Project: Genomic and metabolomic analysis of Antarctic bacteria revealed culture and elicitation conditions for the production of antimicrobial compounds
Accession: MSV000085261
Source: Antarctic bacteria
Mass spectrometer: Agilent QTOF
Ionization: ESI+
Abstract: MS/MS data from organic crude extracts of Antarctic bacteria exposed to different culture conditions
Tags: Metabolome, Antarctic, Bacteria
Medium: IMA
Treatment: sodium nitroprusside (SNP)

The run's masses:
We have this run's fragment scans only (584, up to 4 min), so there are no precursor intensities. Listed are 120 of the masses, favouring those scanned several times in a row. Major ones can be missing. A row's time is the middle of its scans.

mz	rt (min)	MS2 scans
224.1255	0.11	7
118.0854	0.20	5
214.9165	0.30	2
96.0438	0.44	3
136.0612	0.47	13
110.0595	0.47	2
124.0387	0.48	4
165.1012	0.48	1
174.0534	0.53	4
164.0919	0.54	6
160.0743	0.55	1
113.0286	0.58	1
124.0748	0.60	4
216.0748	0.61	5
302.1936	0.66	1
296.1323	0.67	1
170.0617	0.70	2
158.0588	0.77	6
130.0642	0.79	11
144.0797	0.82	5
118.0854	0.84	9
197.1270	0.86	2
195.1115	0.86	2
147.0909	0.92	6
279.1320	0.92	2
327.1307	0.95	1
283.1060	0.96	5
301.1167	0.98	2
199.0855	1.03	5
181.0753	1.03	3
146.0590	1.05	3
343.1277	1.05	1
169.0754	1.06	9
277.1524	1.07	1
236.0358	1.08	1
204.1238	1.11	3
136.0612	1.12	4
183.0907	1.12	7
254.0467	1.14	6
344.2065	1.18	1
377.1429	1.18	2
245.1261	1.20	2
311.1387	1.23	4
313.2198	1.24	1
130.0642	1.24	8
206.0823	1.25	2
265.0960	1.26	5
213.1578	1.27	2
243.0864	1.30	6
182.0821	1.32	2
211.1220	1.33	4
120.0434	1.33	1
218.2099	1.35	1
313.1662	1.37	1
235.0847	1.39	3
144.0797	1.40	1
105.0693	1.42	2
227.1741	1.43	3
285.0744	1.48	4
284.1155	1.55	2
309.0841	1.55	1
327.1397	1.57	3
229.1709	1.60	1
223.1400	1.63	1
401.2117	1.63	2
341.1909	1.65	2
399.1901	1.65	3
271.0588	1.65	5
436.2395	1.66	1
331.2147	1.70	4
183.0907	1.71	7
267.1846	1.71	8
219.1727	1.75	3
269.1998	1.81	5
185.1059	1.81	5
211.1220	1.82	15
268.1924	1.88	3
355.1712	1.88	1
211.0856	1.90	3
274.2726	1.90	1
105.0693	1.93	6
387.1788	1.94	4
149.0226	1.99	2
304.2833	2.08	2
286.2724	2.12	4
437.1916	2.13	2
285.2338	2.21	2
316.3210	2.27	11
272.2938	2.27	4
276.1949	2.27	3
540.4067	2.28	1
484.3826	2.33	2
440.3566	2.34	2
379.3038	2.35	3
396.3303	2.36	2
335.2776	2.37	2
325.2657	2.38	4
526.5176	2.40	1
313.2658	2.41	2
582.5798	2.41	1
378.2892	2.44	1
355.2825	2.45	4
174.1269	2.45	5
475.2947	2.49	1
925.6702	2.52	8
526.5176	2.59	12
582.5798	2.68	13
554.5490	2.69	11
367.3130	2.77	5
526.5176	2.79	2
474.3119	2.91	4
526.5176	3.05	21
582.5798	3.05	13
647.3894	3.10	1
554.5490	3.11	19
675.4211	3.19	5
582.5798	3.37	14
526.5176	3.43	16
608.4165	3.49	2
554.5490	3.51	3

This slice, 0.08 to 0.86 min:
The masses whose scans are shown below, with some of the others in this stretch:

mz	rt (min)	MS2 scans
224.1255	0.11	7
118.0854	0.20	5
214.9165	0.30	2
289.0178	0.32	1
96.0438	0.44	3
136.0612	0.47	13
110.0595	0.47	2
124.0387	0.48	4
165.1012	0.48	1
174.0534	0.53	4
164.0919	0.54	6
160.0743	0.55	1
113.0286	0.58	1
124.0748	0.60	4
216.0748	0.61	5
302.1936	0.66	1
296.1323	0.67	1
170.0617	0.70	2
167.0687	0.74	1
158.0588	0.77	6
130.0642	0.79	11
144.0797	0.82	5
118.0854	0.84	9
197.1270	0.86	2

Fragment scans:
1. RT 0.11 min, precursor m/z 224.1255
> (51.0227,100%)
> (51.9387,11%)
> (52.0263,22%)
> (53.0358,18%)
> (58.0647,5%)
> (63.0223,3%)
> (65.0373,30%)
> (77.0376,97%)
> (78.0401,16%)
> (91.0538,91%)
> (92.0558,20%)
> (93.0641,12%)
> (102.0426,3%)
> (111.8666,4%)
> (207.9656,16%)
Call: Ion formula C12H18NO3+; adduct and structure open. This scan alone may not settle the call.
Fragment ions: 51.0227: C4H3+; 58.0647: C3H8N+; 65.0373: C5H5+; 77.0376: C6H5+; 91.0538: C7H7+

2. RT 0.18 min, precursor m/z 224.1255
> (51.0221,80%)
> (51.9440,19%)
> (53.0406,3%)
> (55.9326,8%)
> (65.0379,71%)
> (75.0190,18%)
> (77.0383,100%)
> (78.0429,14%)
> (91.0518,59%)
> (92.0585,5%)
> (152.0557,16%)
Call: Ion formula C12H18NO3+; adduct and structure open. This scan alone may not settle the call.
Fragment ions: 51.0221: C4H3+; 65.0379: C5H5+; 77.0383: C6H5+

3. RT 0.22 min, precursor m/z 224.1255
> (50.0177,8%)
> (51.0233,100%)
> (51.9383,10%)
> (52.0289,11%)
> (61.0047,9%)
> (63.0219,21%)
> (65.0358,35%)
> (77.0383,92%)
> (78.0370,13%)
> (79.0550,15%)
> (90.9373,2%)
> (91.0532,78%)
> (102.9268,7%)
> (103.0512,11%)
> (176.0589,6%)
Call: Ion formula probably C12H18NO3+. This scan alone may not settle the call.
Fragment ions: 51.0233: C4H3+; 63.0219: C5H3+; 77.0383: C6H5+; 79.0550: C6H7+; 91.0532: C7H7+

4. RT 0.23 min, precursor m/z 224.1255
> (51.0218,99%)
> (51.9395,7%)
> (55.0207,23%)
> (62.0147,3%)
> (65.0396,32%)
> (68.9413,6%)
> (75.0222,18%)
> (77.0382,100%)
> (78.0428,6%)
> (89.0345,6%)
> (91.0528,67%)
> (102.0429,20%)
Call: Ion formula C12H18NO3+; adduct and structure open. This scan alone may not settle the call.
Fragment ions: 51.0218: C4H3+; 65.0396: C5H5+; 77.0382: C6H5+; 91.0528: C7H7+

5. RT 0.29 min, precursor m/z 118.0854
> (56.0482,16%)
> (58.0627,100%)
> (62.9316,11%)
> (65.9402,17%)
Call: Ion formula C5H12NO2+; adduct and structure open. Some main peaks are unassigned, so the spectrum may be mixed.

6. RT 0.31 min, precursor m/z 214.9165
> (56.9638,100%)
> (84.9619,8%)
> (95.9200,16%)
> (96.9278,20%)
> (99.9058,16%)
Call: Reads as inorganic or metal-containing ion.

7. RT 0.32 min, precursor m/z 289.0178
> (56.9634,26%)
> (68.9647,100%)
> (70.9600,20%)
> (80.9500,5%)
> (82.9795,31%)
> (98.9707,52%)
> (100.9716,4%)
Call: Reads as inorganic or metal-containing ion.

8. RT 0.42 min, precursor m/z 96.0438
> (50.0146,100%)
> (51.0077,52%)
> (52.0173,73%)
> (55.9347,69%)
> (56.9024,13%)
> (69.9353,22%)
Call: C5H6NO+; most likely C5H5NO as [M+H]+. No structure assigned. This scan alone may not settle the call.
Fragment ions: 52.0173: C3H2N+ (loss of C2H4O)
Candidates for C5H5NO [M+H]+, with the chance of each: 2-Pyridone, O=c1cccc[nH]1 (31%); pyran-4-imine, N=c1ccocc1 (5%); 4-Pyridinol, O=c1cc[nH]cc1 (4%); 3-hydroxypyridine, Oc1cccnc1 (3%); not listed (57%)

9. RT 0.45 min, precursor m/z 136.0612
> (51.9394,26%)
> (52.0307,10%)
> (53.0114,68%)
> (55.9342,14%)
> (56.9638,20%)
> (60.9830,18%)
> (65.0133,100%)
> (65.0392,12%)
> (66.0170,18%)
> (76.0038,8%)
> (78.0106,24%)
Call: Ion formula C5H6N5+; adduct and structure open. Some main peaks are unassigned, so the spectrum may be mixed.

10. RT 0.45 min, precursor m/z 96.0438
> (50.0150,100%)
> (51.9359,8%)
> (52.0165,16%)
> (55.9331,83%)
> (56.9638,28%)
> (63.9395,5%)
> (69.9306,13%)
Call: Ion formula C5H6NO+; adduct and structure open. This scan alone may not settle the call. Some main peaks are unassigned, so the spectrum may be mixed.

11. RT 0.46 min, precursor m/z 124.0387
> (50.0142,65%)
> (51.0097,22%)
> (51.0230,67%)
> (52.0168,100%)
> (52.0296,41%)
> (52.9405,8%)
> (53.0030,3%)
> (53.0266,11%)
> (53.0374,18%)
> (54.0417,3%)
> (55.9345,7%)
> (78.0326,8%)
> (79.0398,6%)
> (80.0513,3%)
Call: Neutral formula C6H5NO2 ([M+H]+); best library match nicotinic acid, SMILES O=C(O)c1cccnc1. Isomers are not excluded.
Fragment ions: 51.0230: C4H3+ (loss of C2H3NO2); 52.0168: C3H2N+ (loss of C3H4O2); 53.0374: C4H5+ (loss of C2HNO2)

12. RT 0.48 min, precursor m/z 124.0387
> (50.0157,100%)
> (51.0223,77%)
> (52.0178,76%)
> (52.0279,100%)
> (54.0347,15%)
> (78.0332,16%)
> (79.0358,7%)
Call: Tentatively nicotinic acid, O=C(O)c1cccnc1 (C6H5NO2, [M+H]+).
Fragment ions: 51.0223: C4H3+ (loss of C2H3NO2); 52.0178: C3H2N+ (loss of C3H4O2); 78.0332: C5H4N+ (loss of CH2O2)
Candidates for C6H5NO2 [M+H]+, with the chance of each: nicotinic acid, O=C(O)c1cccnc1 (64%); Isonicotinic acid, O=C(O)c1ccncc1 (8%); not listed (28%)

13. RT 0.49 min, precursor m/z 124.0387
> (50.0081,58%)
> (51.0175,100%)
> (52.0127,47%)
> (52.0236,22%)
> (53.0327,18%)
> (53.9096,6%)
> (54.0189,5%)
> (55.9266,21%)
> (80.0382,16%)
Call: Ion formula C6H6NO2+; adduct and structure open. This scan alone may not settle the call. Some main peaks are unassigned, so the spectrum may be mixed.

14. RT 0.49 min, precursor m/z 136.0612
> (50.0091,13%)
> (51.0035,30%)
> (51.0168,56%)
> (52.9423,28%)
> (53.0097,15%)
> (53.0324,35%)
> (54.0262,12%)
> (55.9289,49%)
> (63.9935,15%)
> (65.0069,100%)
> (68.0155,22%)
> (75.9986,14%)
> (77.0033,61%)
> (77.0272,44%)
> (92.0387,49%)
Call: Ion formula probably C5H6N5+. This scan alone may not settle the call. Some main peaks are unassigned, so the spectrum may be mixed.

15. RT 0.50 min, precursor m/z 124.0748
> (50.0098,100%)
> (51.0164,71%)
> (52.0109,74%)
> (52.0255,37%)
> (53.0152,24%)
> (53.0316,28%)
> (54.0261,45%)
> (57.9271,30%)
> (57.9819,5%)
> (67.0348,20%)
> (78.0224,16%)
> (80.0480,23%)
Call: Ion formula C7H10NO+; adduct and structure open. This scan alone may not settle the call. Some main peaks are unassigned, so the spectrum may be mixed.

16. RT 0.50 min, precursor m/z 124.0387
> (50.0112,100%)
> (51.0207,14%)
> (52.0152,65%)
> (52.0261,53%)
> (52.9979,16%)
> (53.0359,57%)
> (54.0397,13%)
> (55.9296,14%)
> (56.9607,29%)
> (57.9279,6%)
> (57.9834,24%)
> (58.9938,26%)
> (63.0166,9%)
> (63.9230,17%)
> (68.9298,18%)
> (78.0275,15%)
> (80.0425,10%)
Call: Ion formula C6H6NO2+; adduct and structure open. Some main peaks are unassigned, so the spectrum may be mixed.

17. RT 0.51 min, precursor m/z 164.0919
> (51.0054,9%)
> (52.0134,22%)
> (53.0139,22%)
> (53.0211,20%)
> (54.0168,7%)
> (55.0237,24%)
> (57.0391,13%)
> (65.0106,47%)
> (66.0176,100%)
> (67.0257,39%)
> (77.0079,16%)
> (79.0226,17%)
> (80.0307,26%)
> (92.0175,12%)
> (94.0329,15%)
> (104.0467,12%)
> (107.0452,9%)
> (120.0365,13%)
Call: Ion formula C7H10N5+; adduct and structure open. This scan alone may not settle the call. Some main peaks are unassigned, so the spectrum may be mixed.

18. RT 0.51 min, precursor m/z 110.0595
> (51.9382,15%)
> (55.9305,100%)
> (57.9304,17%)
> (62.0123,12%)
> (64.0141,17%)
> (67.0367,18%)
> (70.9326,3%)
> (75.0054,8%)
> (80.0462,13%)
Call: Ion formula C6H8NO+; adduct and structure open. This scan alone may not settle the call. Some main peaks are unassigned, so the spectrum may be mixed.

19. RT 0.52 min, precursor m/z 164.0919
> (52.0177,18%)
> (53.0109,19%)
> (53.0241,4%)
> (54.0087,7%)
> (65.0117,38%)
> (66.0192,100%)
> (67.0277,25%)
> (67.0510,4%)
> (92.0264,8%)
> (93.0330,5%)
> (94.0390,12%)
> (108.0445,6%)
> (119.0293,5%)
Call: Ion formula C7H10N5+; adduct and structure open. This scan alone may not settle the call. Some main peaks are unassigned, so the spectrum may be mixed.

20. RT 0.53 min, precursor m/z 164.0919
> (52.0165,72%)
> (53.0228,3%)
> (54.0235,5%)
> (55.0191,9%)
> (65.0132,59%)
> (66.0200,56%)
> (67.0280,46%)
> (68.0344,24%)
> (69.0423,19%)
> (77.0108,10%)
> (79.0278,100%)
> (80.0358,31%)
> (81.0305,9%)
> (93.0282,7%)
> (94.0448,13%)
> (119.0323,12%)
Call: C7H10N5+; most likely C7H9N5 as [M+H]+. No structure assigned.
Fragment ions: 52.0165: C3H2N+; 65.0132: C3HN2+ (loss of C4H9N3); 67.0280: C3H3N2+ (loss of C4H7N3); 79.0278: C4H3N2+ (loss of C3H7N3)
Candidates for C7H9N5 [M+H]+, with the chance of each: 6-dimethylaminopurine, CN(C)c1ncnc2nc[nH]c12 (27%); not listed (73%)

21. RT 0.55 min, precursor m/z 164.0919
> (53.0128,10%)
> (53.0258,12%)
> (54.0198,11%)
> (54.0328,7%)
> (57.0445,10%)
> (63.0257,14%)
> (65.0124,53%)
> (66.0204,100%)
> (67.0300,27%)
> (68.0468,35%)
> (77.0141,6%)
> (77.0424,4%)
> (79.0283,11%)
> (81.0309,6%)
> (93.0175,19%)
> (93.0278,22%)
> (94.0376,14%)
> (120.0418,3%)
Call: Tentatively 6-dimethylaminopurine, CN(C)c1ncnc2nc[nH]c12 (C7H9N5, [M+H]+).
Fragment ions: 53.0128: C2HN2+; 54.0328: C3H4N+; 57.0445: C2H5N2+; 65.0124: C3HN2+ (loss of C4H9N3); 67.0300: C3H3N2+ (loss of C4H7N3); 77.0141: C4HN2+ (loss of C3H9N3); 79.0283: C4H3N2+ (loss of C3H7N3)
Candidates for C7H9N5 [M+H]+, with the chance of each: 6-dimethylaminopurine, CN(C)c1ncnc2nc[nH]c12 (54%); not listed (46%)

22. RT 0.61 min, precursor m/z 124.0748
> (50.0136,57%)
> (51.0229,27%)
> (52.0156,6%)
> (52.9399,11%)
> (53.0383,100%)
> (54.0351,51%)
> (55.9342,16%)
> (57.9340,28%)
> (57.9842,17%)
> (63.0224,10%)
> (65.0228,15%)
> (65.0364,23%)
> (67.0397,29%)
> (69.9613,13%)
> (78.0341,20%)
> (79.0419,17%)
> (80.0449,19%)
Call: C7H10NO+; most likely C7H9NO as [M+H]+. No structure assigned.
Fragment ions: 51.0229: C4H3+ (loss of C3H7NO); 53.0383: C4H5+ (loss of C3H5NO); 54.0351: C3H4N+ (loss of C4H6O); 63.0224: C5H3+ (loss of C2H7NO); 78.0341: C5H4N+ (loss of C2H6O)
Candidates for C7H9NO [M+H]+, with the chance of each: 2-(Pyridin-2-yl)ethanol, OCCc1ccccn1 (19%); 3-ethyl-4-ethynylazetidin-2-one, C#CC1NC(=O)C1CC (6%); not listed (75%)

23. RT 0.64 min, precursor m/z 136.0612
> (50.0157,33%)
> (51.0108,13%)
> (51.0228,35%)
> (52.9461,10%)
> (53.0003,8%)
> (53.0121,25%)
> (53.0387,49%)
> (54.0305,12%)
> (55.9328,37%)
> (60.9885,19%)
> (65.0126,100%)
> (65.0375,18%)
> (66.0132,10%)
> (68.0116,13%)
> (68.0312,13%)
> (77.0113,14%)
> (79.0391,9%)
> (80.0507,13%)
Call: Ion formula C5H6N5+; adduct and structure open.
Fragment ions: 53.0121: C2HN2+ (loss of C3H5N3); 65.0126: C3HN2+ (loss of C2H5N3)

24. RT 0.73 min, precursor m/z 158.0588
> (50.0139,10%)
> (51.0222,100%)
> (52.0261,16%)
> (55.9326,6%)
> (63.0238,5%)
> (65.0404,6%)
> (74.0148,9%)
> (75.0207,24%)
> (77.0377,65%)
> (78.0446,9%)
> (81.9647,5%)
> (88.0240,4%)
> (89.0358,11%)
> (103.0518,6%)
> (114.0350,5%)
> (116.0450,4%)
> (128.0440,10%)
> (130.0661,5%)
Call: Ion formula C10H8NO+; adduct and structure open.
Fragment ions: 51.0222: C4H3+; 63.0238: C5H3+ (loss of C5H5NO); 77.0377: C6H5+ (loss of C4H3NO); 130.0661: C9H8N+ (loss of CO)

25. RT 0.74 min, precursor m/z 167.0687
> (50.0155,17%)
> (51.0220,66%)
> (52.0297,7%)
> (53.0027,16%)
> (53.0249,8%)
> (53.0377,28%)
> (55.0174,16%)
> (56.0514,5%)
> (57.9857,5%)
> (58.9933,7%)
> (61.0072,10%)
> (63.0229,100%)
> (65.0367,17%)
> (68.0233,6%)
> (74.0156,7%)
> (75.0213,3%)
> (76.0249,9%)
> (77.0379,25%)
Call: C9H11O3+; most likely C9H10O3 as [M+H]+. No structure assigned.
Fragment ions: 51.0220: C4H3+; 53.0027: C3HO+; 53.0377: C4H5+; 55.0174: C3H3O+; 63.0229: C5H3+; 65.0367: C5H5+; 77.0379: C6H5+ (loss of C3H6O3)
Candidates for C9H10O3 [M+H]+, with the chance of each: 3,5-Dimethoxybenzaldehyde, COc1cc(C=O)cc(OC)c1 (22%); 2,4-Dimethoxybenzaldehyde, COc1ccc(C=O)c(OC)c1 (5%); Acetovanillone, COc1cc(C(C)=O)ccc1O (4%); 3-Ethoxy-4-hydroxybenzaldehyde, CCOc1cc(C=O)ccc1O (3%); not listed (66%)

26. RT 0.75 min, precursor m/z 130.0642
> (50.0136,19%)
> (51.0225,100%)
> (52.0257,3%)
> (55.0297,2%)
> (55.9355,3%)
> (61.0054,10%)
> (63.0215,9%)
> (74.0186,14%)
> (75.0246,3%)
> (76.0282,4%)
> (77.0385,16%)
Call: Putatively Quinoline (C9H7N, [M+H]+): c1cnc2ccccc2c1.
Fragment ions: 51.0225: C4H3+ (loss of C5H5N); 63.0215: C5H3+ (loss of C4H5N); 77.0385: C6H5+ phenyl

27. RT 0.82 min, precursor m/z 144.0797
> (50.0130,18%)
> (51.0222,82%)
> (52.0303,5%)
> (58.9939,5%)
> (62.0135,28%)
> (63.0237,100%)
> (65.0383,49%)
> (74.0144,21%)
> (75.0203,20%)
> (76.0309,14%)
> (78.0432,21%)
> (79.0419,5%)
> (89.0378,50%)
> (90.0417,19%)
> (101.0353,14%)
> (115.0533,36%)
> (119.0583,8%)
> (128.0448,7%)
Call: Ion formula C10H10N+; adduct and structure open. Class: Quinolines and derivatives.
Fragment ions: 51.0222: C4H3+ (loss of C6H7N); 63.0237: C5H3+ (loss of C5H7N); 65.0383: C5H5+ (loss of C5H5N); 89.0378: C7H5+ (loss of C3H5N); 115.0533: C9H7+ (loss of CH3N)

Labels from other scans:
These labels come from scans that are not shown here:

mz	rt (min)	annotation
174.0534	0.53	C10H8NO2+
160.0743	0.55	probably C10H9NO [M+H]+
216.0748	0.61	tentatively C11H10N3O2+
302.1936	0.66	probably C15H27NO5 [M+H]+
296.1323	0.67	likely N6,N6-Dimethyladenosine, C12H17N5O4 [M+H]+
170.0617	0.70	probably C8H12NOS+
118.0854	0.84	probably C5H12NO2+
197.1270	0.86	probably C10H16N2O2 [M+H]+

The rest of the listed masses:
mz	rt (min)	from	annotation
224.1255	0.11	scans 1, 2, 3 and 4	probably C12H18NO3+
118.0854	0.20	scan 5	probably C5H12NO2+ (the spectrum may be mixed)
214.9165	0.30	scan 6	probably an inorganic or metal-containing ion
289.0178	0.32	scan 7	probably an inorganic or metal-containing ion
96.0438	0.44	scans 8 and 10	probably C5H5NO [M+H]+
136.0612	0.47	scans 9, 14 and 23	probably C5H6N5+ (the spectrum may be mixed)
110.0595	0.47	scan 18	probably C6H8NO+ (the spectrum may be mixed)
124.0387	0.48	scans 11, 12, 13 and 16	putatively nicotinic acid, C6H5NO2 [M+H]+
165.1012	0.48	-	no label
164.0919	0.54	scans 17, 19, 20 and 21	tentatively 6-dimethylaminopurine, C7H9N5 [M+H]+
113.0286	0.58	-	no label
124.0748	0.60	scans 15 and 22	probably C7H9NO [M+H]+
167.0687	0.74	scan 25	probably C9H10O3 [M+H]+
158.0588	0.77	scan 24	C10H8NO+
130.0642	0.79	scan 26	putatively Quinoline, C9H7N [M+H]+
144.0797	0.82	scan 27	C10H10N+